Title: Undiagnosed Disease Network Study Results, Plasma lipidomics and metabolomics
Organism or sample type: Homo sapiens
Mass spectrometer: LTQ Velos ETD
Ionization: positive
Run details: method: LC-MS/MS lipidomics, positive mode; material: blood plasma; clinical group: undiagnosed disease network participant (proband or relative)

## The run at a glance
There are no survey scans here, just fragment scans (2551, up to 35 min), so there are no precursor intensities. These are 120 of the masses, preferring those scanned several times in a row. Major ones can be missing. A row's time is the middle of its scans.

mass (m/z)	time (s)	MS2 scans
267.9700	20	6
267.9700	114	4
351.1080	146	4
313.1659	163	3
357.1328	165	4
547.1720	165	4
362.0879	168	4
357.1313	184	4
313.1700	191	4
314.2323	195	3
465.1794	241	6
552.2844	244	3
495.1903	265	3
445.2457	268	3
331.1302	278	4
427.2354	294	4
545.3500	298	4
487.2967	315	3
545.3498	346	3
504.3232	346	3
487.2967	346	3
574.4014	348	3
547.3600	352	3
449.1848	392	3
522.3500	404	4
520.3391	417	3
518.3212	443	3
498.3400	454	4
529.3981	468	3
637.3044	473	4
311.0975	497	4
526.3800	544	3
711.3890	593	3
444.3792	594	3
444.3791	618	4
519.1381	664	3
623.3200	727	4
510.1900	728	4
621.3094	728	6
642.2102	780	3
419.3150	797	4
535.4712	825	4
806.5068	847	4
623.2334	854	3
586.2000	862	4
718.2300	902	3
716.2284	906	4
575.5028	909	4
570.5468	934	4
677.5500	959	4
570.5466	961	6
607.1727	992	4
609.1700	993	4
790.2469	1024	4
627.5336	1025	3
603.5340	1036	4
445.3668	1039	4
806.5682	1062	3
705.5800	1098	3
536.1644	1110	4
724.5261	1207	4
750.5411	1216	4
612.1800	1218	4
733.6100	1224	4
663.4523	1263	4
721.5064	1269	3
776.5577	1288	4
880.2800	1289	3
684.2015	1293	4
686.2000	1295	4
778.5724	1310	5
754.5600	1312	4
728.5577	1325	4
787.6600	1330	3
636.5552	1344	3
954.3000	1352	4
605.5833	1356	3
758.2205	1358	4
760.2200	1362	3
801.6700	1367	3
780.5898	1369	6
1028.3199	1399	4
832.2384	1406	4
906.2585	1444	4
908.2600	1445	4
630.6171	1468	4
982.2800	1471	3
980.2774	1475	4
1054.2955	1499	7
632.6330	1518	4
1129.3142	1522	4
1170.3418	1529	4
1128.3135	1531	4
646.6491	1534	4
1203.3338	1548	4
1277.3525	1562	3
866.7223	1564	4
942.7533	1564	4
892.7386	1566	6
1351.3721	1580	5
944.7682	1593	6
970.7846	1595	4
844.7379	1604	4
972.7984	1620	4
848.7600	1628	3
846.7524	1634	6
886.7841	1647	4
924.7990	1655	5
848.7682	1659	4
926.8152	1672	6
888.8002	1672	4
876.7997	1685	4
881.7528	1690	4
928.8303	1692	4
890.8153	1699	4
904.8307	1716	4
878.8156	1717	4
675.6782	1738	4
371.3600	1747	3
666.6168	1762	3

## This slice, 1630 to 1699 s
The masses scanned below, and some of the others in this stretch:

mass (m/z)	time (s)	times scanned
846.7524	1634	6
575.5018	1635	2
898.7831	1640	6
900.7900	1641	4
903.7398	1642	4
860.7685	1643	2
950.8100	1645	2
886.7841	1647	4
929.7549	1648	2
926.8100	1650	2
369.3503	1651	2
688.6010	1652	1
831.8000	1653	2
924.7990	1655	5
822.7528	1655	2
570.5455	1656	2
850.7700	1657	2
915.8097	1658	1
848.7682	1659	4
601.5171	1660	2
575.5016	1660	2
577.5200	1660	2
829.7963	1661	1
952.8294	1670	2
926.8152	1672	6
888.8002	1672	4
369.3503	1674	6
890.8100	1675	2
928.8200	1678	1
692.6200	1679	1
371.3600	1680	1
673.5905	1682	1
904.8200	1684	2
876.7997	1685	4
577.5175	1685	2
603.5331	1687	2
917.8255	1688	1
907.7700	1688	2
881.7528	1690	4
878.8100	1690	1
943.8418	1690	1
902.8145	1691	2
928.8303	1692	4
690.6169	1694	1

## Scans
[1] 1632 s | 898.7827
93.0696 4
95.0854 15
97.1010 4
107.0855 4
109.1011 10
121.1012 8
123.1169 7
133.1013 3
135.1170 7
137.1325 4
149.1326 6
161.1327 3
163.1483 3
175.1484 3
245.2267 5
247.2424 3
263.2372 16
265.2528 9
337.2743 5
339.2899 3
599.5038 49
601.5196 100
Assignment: Assigned ions: 601.5196 C39H69O4+, 599.5038 C39H67O4+, 265.2528 C18H33O+, 263.2372 C18H31O+, 109.1011 C8H13+, 95.0854 C7H11+. [M+NH4]+ of TG 54:5, C57H100O6 (rule-based lipid annotation).

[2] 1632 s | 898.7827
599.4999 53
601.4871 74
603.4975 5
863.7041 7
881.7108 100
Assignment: Best ion formula, uncertain: C57H104NO6+.

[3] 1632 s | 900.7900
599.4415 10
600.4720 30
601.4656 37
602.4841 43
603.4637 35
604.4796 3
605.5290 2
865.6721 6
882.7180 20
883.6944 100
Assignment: Best ion formula, uncertain: C57H104NO6+. What was isolated is the M+2 isotope of that ion.

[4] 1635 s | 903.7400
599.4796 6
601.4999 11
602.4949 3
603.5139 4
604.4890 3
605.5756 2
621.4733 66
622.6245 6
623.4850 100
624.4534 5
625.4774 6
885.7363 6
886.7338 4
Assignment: Comes out with scan 1, and together they fit one molecule, C57H100O6, as [M+NH4]+ there and [M+Na]+ here. The ion is then C57H100NaO6+.

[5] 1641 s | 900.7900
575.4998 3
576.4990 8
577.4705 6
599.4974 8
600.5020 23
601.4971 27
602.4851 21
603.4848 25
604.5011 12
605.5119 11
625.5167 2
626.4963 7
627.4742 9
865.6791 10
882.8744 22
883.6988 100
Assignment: Best ion formula, uncertain: C57H104NO6+. What was isolated is the M+2 isotope of that ion.

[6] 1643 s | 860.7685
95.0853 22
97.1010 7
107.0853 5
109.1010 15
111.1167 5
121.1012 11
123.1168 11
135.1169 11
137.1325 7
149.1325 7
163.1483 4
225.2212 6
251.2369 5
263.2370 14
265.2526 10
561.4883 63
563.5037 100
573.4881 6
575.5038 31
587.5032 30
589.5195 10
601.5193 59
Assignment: triacylglycerol; TG 51:3; C54H98O6; [M+NH4]+. Only the total of carbons and double bonds is known.

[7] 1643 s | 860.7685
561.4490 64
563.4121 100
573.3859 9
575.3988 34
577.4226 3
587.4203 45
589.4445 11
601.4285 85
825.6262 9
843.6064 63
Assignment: Best ion formula, uncertain: C54H102NO6+. This scan alone may not settle the call. Much of the strong signal is not assigned to this ion.

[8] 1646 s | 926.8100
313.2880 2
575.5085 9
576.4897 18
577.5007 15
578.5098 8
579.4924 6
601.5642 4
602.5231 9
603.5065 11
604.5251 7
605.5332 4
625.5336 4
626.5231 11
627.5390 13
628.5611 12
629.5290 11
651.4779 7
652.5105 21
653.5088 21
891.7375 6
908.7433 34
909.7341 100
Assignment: Best ion formula, uncertain: C59H106NO6+. What was isolated is the M+2 isotope of that ion.

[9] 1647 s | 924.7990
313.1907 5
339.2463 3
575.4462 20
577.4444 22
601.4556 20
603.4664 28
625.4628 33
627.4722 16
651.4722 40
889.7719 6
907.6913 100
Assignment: Best ion formula, uncertain: C59H106NO6+. Much of the strong signal is not assigned to this ion.

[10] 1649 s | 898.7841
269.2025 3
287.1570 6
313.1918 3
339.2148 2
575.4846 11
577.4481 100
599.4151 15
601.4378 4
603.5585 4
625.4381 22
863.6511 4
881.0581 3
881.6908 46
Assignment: Ion C57H104NO6+, likely [M+NH4]+ of C57H100O6; structure open. This scan alone may not settle the call.

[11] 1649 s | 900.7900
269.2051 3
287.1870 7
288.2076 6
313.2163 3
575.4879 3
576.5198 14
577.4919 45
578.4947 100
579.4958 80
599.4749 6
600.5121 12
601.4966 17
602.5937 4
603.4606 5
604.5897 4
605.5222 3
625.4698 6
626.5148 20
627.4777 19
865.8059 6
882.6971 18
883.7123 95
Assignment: Composition C57H104NO6+; not identified further. What was isolated is the M+2 isotope of that ion.

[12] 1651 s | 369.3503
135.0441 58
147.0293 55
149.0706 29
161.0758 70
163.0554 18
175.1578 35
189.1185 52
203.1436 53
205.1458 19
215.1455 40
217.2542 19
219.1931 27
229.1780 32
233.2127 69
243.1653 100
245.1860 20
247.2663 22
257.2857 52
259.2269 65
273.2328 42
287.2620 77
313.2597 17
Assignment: Composition C27H45+; not identified further. This scan alone may not settle the call. Much of the strong signal is not assigned to this ion.

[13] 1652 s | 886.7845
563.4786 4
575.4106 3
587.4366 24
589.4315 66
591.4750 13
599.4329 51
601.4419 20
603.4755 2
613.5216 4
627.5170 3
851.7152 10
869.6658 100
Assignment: Best ion formula, uncertain: C56H104NO6+. Much of the strong signal is not assigned to this ion.

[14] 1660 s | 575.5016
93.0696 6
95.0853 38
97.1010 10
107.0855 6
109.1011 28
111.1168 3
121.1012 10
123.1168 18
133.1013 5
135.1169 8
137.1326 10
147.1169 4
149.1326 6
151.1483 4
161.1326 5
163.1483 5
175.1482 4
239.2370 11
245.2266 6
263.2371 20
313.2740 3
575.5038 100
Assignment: Fragment formulas: 109.1011 C8H13+, 95.0853 C7H11+. Ion C37H67O4+, likely [M+H-H2O]+ of C37H68O5; structure open. Likely class: Glycerolipids.

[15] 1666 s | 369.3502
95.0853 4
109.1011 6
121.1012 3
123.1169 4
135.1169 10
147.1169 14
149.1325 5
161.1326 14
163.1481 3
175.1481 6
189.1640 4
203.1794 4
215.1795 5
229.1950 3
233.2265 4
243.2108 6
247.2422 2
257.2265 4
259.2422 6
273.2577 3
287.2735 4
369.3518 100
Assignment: Fragment formulas: 161.1326 C12H17+, 147.1169 C11H15+, 135.1169 C10H15+. Composition C27H45+; not identified further.

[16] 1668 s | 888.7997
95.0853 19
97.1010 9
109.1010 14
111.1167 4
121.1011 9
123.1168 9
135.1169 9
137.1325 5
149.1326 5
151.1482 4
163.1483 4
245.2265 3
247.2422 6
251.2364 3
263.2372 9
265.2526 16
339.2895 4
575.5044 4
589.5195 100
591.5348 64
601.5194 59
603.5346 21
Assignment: [M+NH4]+ of TG 53:3, C56H102O6 (rule-based lipid annotation).

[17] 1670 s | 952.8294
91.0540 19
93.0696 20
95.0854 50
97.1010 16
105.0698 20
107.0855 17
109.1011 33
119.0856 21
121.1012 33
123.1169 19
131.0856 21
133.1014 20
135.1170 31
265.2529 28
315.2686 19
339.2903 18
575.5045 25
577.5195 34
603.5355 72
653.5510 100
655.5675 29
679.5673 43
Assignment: [M+NH4]+ of TG 58:6, C61H106O6 (rule-based lipid annotation). Only the total of carbons and double bonds is known.

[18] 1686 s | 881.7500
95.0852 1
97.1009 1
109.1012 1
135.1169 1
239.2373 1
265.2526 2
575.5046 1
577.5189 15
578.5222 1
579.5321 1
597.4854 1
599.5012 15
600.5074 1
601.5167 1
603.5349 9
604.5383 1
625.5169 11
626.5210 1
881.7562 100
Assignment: Ion C55H102NaO6+, likely [M+Na]+ of C55H102O6; structure open.

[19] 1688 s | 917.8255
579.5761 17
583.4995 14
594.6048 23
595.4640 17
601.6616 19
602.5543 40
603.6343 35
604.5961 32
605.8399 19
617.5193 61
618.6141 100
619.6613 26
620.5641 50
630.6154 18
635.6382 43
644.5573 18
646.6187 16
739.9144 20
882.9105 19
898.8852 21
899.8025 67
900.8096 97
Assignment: Best ion formula, uncertain: C57H109N2O6+. This scan alone may not settle the call.

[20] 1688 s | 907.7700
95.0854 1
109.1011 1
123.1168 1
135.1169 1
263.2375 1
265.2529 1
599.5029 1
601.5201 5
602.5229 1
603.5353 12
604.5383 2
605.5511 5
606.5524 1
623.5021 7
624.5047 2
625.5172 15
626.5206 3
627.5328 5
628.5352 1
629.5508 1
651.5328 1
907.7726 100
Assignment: Peaks explained: 623.5021 C39H68NaO4+, 605.5511 C39H73O4+, 603.5353 C39H71O4+, 601.5201 C39H69O4+. Ion C57H104NaO6+, likely [M+Na]+ of C57H104O6; structure open. Likely class: Glycerolipids.

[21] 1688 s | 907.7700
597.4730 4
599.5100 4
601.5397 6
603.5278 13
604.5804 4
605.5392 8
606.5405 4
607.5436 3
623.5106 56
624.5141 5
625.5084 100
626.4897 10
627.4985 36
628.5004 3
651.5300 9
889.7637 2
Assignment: Composition C57H104NaO6+; not identified further. This scan alone may not settle the call. Much of the strong signal is not assigned to this ion.

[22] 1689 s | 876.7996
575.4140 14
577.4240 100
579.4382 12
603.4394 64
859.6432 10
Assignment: Appears at about the same time as scan 18, and the two masses fit one molecule, C55H102O6, as [M+Na]+ there and [M+NH4]+ here. So this ion is probably C55H106NO6+.

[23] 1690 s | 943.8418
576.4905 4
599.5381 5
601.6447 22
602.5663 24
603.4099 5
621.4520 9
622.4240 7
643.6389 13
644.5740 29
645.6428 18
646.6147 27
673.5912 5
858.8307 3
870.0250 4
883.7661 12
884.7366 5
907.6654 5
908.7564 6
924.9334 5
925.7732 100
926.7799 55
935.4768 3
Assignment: Best ion formula, uncertain: C59H111N2O6+. This ion alone may not settle the call.

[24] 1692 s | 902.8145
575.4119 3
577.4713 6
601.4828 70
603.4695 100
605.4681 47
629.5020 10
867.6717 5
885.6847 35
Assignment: Appears at about the same time as scan 20, and the two masses fit one molecule, C57H104O6, as [M+Na]+ there and [M+NH4]+ here. That would make the ion C57H108NO6+.

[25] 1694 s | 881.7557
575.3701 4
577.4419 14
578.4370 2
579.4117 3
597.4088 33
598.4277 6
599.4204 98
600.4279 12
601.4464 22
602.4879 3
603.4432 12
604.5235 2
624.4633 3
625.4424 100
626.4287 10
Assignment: Composition C55H102NaO6+; not identified further. This scan alone may not settle the call. Much of the strong signal is not assigned to this ion.

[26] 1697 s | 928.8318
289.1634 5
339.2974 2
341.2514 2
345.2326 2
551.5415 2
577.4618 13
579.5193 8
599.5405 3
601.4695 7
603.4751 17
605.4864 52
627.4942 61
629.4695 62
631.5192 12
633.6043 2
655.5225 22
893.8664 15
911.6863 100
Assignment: Best ion formula, uncertain: C59H110NO6+. Much of the strong signal is not assigned to this ion.

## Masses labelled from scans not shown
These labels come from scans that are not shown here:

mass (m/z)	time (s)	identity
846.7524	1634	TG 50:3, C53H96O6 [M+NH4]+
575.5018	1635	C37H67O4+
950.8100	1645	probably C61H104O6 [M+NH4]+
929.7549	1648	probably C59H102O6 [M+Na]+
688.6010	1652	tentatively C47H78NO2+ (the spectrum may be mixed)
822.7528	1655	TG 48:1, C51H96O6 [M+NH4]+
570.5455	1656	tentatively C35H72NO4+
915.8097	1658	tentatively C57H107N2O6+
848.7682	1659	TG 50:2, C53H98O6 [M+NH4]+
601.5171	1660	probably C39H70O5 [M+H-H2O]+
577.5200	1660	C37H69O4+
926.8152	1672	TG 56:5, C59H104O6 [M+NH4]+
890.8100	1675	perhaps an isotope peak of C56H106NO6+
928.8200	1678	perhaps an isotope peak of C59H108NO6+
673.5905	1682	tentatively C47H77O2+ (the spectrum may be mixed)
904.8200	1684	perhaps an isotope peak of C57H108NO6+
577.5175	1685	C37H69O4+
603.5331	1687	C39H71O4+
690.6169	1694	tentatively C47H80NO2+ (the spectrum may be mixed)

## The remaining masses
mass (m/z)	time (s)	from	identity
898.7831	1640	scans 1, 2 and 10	TG 54:5, C57H100O6 [M+NH4]+
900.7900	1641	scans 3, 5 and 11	perhaps an isotope peak of C57H104NO6+
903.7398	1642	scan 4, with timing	probably [M+Na]+ of the molecule that gives 898.7831 (TG 54:5)
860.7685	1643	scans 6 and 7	TG 51:3, C54H98O6 [M+NH4]+
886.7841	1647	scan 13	tentatively C56H104NO6+ (the spectrum may be mixed)
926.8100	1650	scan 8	perhaps an isotope peak of C59H106NO6+
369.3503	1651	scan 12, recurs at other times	probably C27H45+ (the spectrum may be mixed) (perhaps background, or a peak's tail)
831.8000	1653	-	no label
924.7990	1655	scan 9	tentatively C59H106NO6+ (the spectrum may be mixed)
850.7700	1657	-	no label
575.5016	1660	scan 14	probably C37H68O5 [M+H-H2O]+
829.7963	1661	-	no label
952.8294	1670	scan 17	TG 58:6, C61H106O6 [M+NH4]+
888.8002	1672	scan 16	TG 53:3, C56H102O6 [M+NH4]+
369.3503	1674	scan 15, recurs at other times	C27H45+ (perhaps background, or a peak's tail)
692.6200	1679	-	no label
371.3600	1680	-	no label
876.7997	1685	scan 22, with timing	probably [M+NH4]+ of the molecule that gives 881.7528 (C55H102O6)
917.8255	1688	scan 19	tentatively C57H109N2O6+
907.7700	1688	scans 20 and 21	probably C57H104O6 [M+Na]+
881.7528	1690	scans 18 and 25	probably C55H102O6 [M+Na]+
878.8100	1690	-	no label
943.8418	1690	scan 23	tentatively C59H111N2O6+
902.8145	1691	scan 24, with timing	probably [M+NH4]+ of the molecule that gives 907.7700 (C57H104O6)
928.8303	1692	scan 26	tentatively C59H110NO6+ (the spectrum may be mixed)

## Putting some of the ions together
- At 1640 s, 2 masses probably come from one molecule, TG 54:5 (C57H100O6): 898.7831 [M+NH4]+ and 903.7398 [M+Na]+.
- At 1688 s, 2 masses probably come from one molecule, C57H104O6: 907.7700 [M+Na]+ and 902.8145 [M+NH4]+.
- At 1690 s, 2 masses probably come from one molecule, C55H102O6: 881.7528 [M+Na]+ and 876.7997 [M+NH4]+.